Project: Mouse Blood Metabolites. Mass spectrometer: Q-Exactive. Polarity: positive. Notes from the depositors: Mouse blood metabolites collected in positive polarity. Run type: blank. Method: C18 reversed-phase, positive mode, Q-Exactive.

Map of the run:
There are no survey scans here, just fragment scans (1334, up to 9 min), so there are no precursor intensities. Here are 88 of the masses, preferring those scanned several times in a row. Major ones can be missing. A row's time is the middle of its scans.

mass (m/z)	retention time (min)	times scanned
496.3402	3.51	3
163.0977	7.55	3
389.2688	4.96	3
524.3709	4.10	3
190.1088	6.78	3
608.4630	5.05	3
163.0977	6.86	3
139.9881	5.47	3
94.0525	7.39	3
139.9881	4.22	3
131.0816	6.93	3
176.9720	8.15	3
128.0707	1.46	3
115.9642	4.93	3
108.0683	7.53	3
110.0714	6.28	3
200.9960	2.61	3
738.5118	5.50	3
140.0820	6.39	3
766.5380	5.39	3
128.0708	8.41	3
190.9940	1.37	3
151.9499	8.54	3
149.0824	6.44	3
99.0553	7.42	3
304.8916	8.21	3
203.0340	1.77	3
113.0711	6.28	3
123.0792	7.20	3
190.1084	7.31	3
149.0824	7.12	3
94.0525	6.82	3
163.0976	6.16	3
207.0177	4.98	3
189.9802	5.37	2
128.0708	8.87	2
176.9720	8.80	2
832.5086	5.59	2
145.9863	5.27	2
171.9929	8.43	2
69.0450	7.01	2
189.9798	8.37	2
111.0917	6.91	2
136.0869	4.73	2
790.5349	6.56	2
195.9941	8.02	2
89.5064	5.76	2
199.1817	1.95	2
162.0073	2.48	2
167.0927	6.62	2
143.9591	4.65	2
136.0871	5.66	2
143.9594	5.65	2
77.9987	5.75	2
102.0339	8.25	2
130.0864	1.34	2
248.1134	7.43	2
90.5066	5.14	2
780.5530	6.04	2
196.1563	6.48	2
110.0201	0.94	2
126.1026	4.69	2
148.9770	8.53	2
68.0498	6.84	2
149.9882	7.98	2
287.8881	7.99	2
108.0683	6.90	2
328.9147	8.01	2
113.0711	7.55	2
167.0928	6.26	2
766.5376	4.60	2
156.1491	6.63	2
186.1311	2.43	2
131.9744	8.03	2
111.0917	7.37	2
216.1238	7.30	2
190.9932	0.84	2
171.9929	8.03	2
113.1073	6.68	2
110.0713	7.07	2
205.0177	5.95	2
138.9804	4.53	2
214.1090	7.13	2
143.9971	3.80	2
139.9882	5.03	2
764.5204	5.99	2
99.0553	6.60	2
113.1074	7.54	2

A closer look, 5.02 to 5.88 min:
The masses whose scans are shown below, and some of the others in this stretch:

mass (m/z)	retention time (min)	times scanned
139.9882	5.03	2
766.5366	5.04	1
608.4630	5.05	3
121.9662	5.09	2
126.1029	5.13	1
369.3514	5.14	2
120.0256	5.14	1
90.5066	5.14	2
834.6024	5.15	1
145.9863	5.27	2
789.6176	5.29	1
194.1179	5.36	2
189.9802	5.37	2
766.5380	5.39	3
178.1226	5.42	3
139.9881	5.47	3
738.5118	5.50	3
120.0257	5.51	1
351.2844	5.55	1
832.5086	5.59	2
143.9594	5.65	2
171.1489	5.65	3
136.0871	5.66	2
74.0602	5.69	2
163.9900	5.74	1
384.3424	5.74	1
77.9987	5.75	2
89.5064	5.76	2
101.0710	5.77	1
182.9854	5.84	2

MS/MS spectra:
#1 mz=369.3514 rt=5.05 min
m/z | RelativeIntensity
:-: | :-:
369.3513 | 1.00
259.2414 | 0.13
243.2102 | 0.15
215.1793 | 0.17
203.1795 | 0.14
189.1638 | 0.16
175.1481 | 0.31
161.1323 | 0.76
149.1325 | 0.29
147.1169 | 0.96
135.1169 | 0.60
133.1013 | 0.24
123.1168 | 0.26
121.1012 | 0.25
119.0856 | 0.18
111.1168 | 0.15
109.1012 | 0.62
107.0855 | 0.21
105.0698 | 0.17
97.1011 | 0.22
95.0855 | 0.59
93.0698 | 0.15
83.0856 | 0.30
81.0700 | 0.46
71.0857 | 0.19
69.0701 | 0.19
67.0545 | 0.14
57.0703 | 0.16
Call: Ion formula C27H45+; adduct and structure open. Estimated probability 1.00.
Peak formulas, by exact mass:
  m/z 57.0703 C4H9+
  m/z 67.0545 C5H7+
  m/z 69.0701 C5H9+
  m/z 71.0857 C5H11+
  m/z 81.0700 C6H9+
  m/z 83.0856 C6H11+
  m/z 93.0698 C7H9+
  m/z 95.0855 C7H11+
  m/z 97.1011 C7H13+
  m/z 105.0698 C8H9+
  m/z 107.0855 C8H11+
  m/z 109.1012 C8H13+
  m/z 111.1168 C8H15+
  m/z 119.0856 C9H11+
  m/z 121.1012 C9H13+
  m/z 123.1168 C9H15+
  m/z 133.1013 C10H13+
  m/z 135.1169 C10H15+
  m/z 147.1169 C11H15+
  m/z 149.1325 C11H17+
  m/z 161.1323 C12H17+
  m/z 175.1481 C13H19+
  m/z 189.1638 C14H21+
  m/z 203.1795 C15H23+
  m/z 215.1793 C16H23+
  m/z 243.2102 C18H27+
  m/z 259.2414 C19H31+
  m/z 369.3513 C27H45+ (precursor)

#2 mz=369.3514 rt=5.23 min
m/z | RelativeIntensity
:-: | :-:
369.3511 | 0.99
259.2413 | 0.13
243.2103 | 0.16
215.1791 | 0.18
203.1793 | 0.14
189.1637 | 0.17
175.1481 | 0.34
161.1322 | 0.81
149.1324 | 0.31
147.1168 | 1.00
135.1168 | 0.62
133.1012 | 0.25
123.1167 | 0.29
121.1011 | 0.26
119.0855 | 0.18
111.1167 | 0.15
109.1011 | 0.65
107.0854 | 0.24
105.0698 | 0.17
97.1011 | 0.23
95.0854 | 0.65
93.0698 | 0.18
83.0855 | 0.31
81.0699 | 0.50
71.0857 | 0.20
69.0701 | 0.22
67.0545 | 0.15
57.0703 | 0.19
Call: Ion formula C27H45+; adduct and structure open. Estimated probability 1.00. Likely class: Steroids and steroid derivatives.
Peak formulas, by exact mass:
  m/z 57.0703 C4H9+
  m/z 67.0545 C5H7+
  m/z 69.0701 C5H9+
  m/z 71.0857 C5H11+
  m/z 81.0699 C6H9+
  m/z 83.0855 C6H11+
  m/z 93.0698 C7H9+
  m/z 95.0854 C7H11+
  m/z 97.1011 C7H13+
  m/z 105.0698 C8H9+
  m/z 107.0854 C8H11+
  m/z 109.1011 C8H13+
  m/z 111.1167 C8H15+
  m/z 119.0855 C9H11+
  m/z 121.1011 C9H13+
  m/z 123.1167 C9H15+
  m/z 133.1012 C10H13+
  m/z 135.1168 C10H15+
  m/z 147.1168 C11H15+
  m/z 149.1324 C11H17+
  m/z 161.1322 C12H17+
  m/z 175.1481 C13H19+
  m/z 189.1637 C14H21+
  m/z 203.1793 C15H23+
  m/z 215.1791 C16H23+
  m/z 243.2103 C18H27+
  m/z 259.2413 C19H31+
  m/z 369.3511 C27H45+ (precursor)

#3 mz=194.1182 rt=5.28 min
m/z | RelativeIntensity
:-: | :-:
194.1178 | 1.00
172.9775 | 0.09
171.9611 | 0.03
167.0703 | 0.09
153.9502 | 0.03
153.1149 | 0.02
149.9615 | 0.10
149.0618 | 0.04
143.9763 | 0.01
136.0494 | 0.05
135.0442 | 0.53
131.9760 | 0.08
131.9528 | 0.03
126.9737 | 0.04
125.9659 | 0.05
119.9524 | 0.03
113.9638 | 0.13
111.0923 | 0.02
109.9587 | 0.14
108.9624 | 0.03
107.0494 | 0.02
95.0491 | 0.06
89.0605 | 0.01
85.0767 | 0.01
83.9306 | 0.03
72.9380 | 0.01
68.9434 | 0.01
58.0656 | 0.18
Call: Ion formula C11H16NO2+; adduct and structure open. Estimated probability 0.92.
Peak formulas, by exact mass:
  m/z 58.0656 C3H8N+
  m/z 95.0491 C6H7O+
  m/z 135.0442 C8H7O2+
  m/z 194.1178 C11H16NO2+ (precursor)
Candidates for C11H16NO2 [M]+, with the chance of each:
  (4-carboxyphenyl)methyl-trimethylazanium, C[N+](C)(C)Cc1ccc(C(=O)O)cc1, p=0.22
  (3-carboxyphenyl)methyl-trimethylazanium, C[N+](C)(C)Cc1cccc(C(=O)O)c1, p=0.06
  not listed, p=0.72

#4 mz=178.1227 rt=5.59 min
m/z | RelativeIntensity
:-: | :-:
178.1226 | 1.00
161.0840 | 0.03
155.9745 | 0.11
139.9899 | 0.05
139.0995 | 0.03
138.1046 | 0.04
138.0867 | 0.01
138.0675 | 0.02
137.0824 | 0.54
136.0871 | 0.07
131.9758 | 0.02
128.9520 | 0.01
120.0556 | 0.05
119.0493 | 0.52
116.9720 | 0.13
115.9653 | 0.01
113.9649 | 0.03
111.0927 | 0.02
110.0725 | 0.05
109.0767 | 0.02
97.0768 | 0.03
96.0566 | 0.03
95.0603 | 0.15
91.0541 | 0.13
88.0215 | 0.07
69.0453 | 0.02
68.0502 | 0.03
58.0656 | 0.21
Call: Ion formula C11H16NO+; adduct and structure open.

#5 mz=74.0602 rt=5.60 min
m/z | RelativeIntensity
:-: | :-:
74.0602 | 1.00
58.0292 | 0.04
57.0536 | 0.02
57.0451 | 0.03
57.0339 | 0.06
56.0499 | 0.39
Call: C3H8NO+; most likely C3H7NO as [M+H]+. No structure assigned. Estimated probability 0.96.
Peak formulas, by exact mass:
  m/z 56.0499 C3H6N+
  m/z 57.0339 C3H5O+
  m/z 58.0292 C2H4NO+
  m/z 74.0602 C3H8NO+ (precursor)
Candidates for C3H7NO [M+H]+, with the chance of each:
  Aminoacetone, CC(=O)CN, p=0.42
  Acetone oxime, CC(C)=NO, p=0.06
  N-Methylacetamide, CNC(C)=O, p=0.03
  3-Aminopropanal, NCCC=O, p=0.03
  not listed, p=0.46

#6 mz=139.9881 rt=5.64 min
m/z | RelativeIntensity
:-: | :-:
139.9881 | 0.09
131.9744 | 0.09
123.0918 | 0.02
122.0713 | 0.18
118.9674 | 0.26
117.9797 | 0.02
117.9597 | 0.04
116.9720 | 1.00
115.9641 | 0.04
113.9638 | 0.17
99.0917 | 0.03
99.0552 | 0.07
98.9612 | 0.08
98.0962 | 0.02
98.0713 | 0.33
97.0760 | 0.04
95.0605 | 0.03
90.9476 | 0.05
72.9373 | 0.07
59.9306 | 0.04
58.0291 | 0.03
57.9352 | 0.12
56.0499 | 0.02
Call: Likely inorganic or metal-containing ion. Estimated probability 0.80.

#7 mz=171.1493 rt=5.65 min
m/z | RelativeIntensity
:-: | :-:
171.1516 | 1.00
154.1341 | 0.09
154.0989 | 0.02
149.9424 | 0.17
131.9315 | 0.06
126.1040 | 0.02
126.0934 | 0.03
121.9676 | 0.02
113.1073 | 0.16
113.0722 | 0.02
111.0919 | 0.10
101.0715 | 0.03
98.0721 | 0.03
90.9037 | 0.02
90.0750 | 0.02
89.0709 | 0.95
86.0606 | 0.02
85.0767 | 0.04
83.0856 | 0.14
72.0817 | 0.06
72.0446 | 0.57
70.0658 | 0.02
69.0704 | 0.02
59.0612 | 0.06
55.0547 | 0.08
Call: By mass alone: 113.1073 C6H13N2+, 111.0919 C6H11N2+, 89.0709 C3H9N2O+, 83.0856 C6H11+, 72.0817 C4H10N+, 72.0446 C3H6NO+, 59.0612 C2H7N2+, 55.0547 C4H7+. Candidate ion formulas, none certain: C9H19N2O+, score 0.43. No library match.

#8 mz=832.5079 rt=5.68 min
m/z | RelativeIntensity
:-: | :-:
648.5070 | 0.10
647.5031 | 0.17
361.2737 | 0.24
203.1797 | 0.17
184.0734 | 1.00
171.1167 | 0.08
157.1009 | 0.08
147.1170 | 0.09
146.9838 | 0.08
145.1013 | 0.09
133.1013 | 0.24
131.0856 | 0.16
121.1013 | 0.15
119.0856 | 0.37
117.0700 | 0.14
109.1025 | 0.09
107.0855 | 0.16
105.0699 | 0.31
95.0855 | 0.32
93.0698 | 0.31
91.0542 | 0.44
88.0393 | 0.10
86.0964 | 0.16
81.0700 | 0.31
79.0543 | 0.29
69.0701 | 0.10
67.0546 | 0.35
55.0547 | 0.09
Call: Probably PS 40:8, C46H74NO10P, as [M+H]+. Estimated probability 0.75.
Peak formulas, by exact mass:
  m/z 55.0547 C4H7+
  m/z 67.0546 C5H7+
  m/z 69.0701 C5H9+
  m/z 79.0543 C6H7+
  m/z 81.0700 C6H9+
  m/z 86.0964 C5H12N+
  m/z 88.0393 C3H6NO2+
  m/z 91.0542 C7H7+
  m/z 93.0698 C7H9+
  m/z 95.0855 C7H11+
  m/z 105.0699 C8H9+
  m/z 107.0855 C8H11+
  m/z 117.0700 C9H9+
  m/z 119.0856 C9H11+
  m/z 121.1013 C9H13+
  m/z 131.0856 C10H11+
  m/z 133.1013 C10H13+
  m/z 145.1013 C11H13+
  m/z 146.9838 C4H4O4P+
  m/z 147.1170 C11H15+
  m/z 157.1009 C12H13+
  m/z 171.1167 C13H15+
  m/z 184.0734 C5H15NO4P+
  m/z 203.1797 C15H23+
  m/z 361.2737 C23H37O3+

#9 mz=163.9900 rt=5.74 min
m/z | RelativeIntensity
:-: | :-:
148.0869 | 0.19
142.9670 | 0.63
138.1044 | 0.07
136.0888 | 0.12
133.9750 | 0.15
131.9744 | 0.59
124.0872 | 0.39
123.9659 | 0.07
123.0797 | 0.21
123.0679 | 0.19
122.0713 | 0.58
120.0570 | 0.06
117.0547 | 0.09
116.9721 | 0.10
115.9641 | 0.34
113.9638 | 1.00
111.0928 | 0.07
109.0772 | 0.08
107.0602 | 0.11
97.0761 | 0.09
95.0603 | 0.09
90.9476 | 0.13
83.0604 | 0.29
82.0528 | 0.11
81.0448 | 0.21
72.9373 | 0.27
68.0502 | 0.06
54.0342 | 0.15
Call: Likely iron adduct ion: FeC5H6N3+. This scan alone may not settle the call. Estimated probability 0.68.

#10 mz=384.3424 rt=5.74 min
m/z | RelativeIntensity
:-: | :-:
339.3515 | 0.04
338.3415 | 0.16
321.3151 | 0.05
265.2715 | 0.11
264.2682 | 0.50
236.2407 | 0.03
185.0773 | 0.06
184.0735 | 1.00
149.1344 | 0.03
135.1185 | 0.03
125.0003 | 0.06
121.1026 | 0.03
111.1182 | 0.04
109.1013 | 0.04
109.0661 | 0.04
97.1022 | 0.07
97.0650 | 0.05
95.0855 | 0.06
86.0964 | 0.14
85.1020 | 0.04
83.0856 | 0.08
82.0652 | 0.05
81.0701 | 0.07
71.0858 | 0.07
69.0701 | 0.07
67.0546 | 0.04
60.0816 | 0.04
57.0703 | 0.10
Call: By mass alone: 97.1022 C7H13+, 95.0855 C7H11+, 86.0964 C5H12N+, 83.0856 C6H11+, 81.0701 C6H9+, 71.0858 C5H11+, 69.0701 C5H9+, 57.0703 C4H9+. Formula: undetermined. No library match.

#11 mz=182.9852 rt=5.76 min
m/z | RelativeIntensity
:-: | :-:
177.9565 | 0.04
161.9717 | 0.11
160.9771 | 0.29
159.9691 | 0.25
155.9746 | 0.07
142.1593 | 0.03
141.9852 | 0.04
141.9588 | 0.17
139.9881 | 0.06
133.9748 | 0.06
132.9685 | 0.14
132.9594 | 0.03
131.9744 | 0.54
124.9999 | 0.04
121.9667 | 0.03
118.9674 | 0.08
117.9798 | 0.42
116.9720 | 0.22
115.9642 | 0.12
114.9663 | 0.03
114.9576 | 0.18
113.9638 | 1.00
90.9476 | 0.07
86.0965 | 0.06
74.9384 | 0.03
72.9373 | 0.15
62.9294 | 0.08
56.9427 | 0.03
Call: Likely inorganic or metal-containing ion. Estimated probability 0.80.

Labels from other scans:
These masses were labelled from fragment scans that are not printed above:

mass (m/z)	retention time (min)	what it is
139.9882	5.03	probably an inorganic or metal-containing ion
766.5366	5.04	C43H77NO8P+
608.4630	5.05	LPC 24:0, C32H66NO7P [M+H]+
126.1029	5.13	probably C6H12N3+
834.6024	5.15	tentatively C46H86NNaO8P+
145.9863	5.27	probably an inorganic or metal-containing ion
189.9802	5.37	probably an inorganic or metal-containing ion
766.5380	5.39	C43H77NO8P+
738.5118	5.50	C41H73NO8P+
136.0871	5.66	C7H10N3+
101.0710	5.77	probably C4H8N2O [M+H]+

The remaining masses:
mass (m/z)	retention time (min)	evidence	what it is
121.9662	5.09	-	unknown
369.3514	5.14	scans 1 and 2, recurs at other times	C27H45+ (perhaps background, or a peak's tail)
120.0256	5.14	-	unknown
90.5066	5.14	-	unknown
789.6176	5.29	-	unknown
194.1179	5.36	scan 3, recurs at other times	C11H16NO2+ (perhaps background, or a peak's tail)
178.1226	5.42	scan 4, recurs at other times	probably C11H16NO+ (perhaps background, or a peak's tail)
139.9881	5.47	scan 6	probably an inorganic or metal-containing ion
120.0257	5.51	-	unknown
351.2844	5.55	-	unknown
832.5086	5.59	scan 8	likely PS 40:8, C46H74NO10P [M+H]+
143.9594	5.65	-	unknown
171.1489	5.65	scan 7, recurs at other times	unknown (perhaps background, or a peak's tail)
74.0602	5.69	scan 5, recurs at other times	probably C3H7NO [M+H]+ (perhaps background, or a peak's tail)
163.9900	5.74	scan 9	probably an iron adduct ion
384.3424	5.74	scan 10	unknown
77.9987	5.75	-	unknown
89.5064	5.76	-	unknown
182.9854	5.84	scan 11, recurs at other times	probably an inorganic or metal-containing ion (perhaps background, or a peak's tail)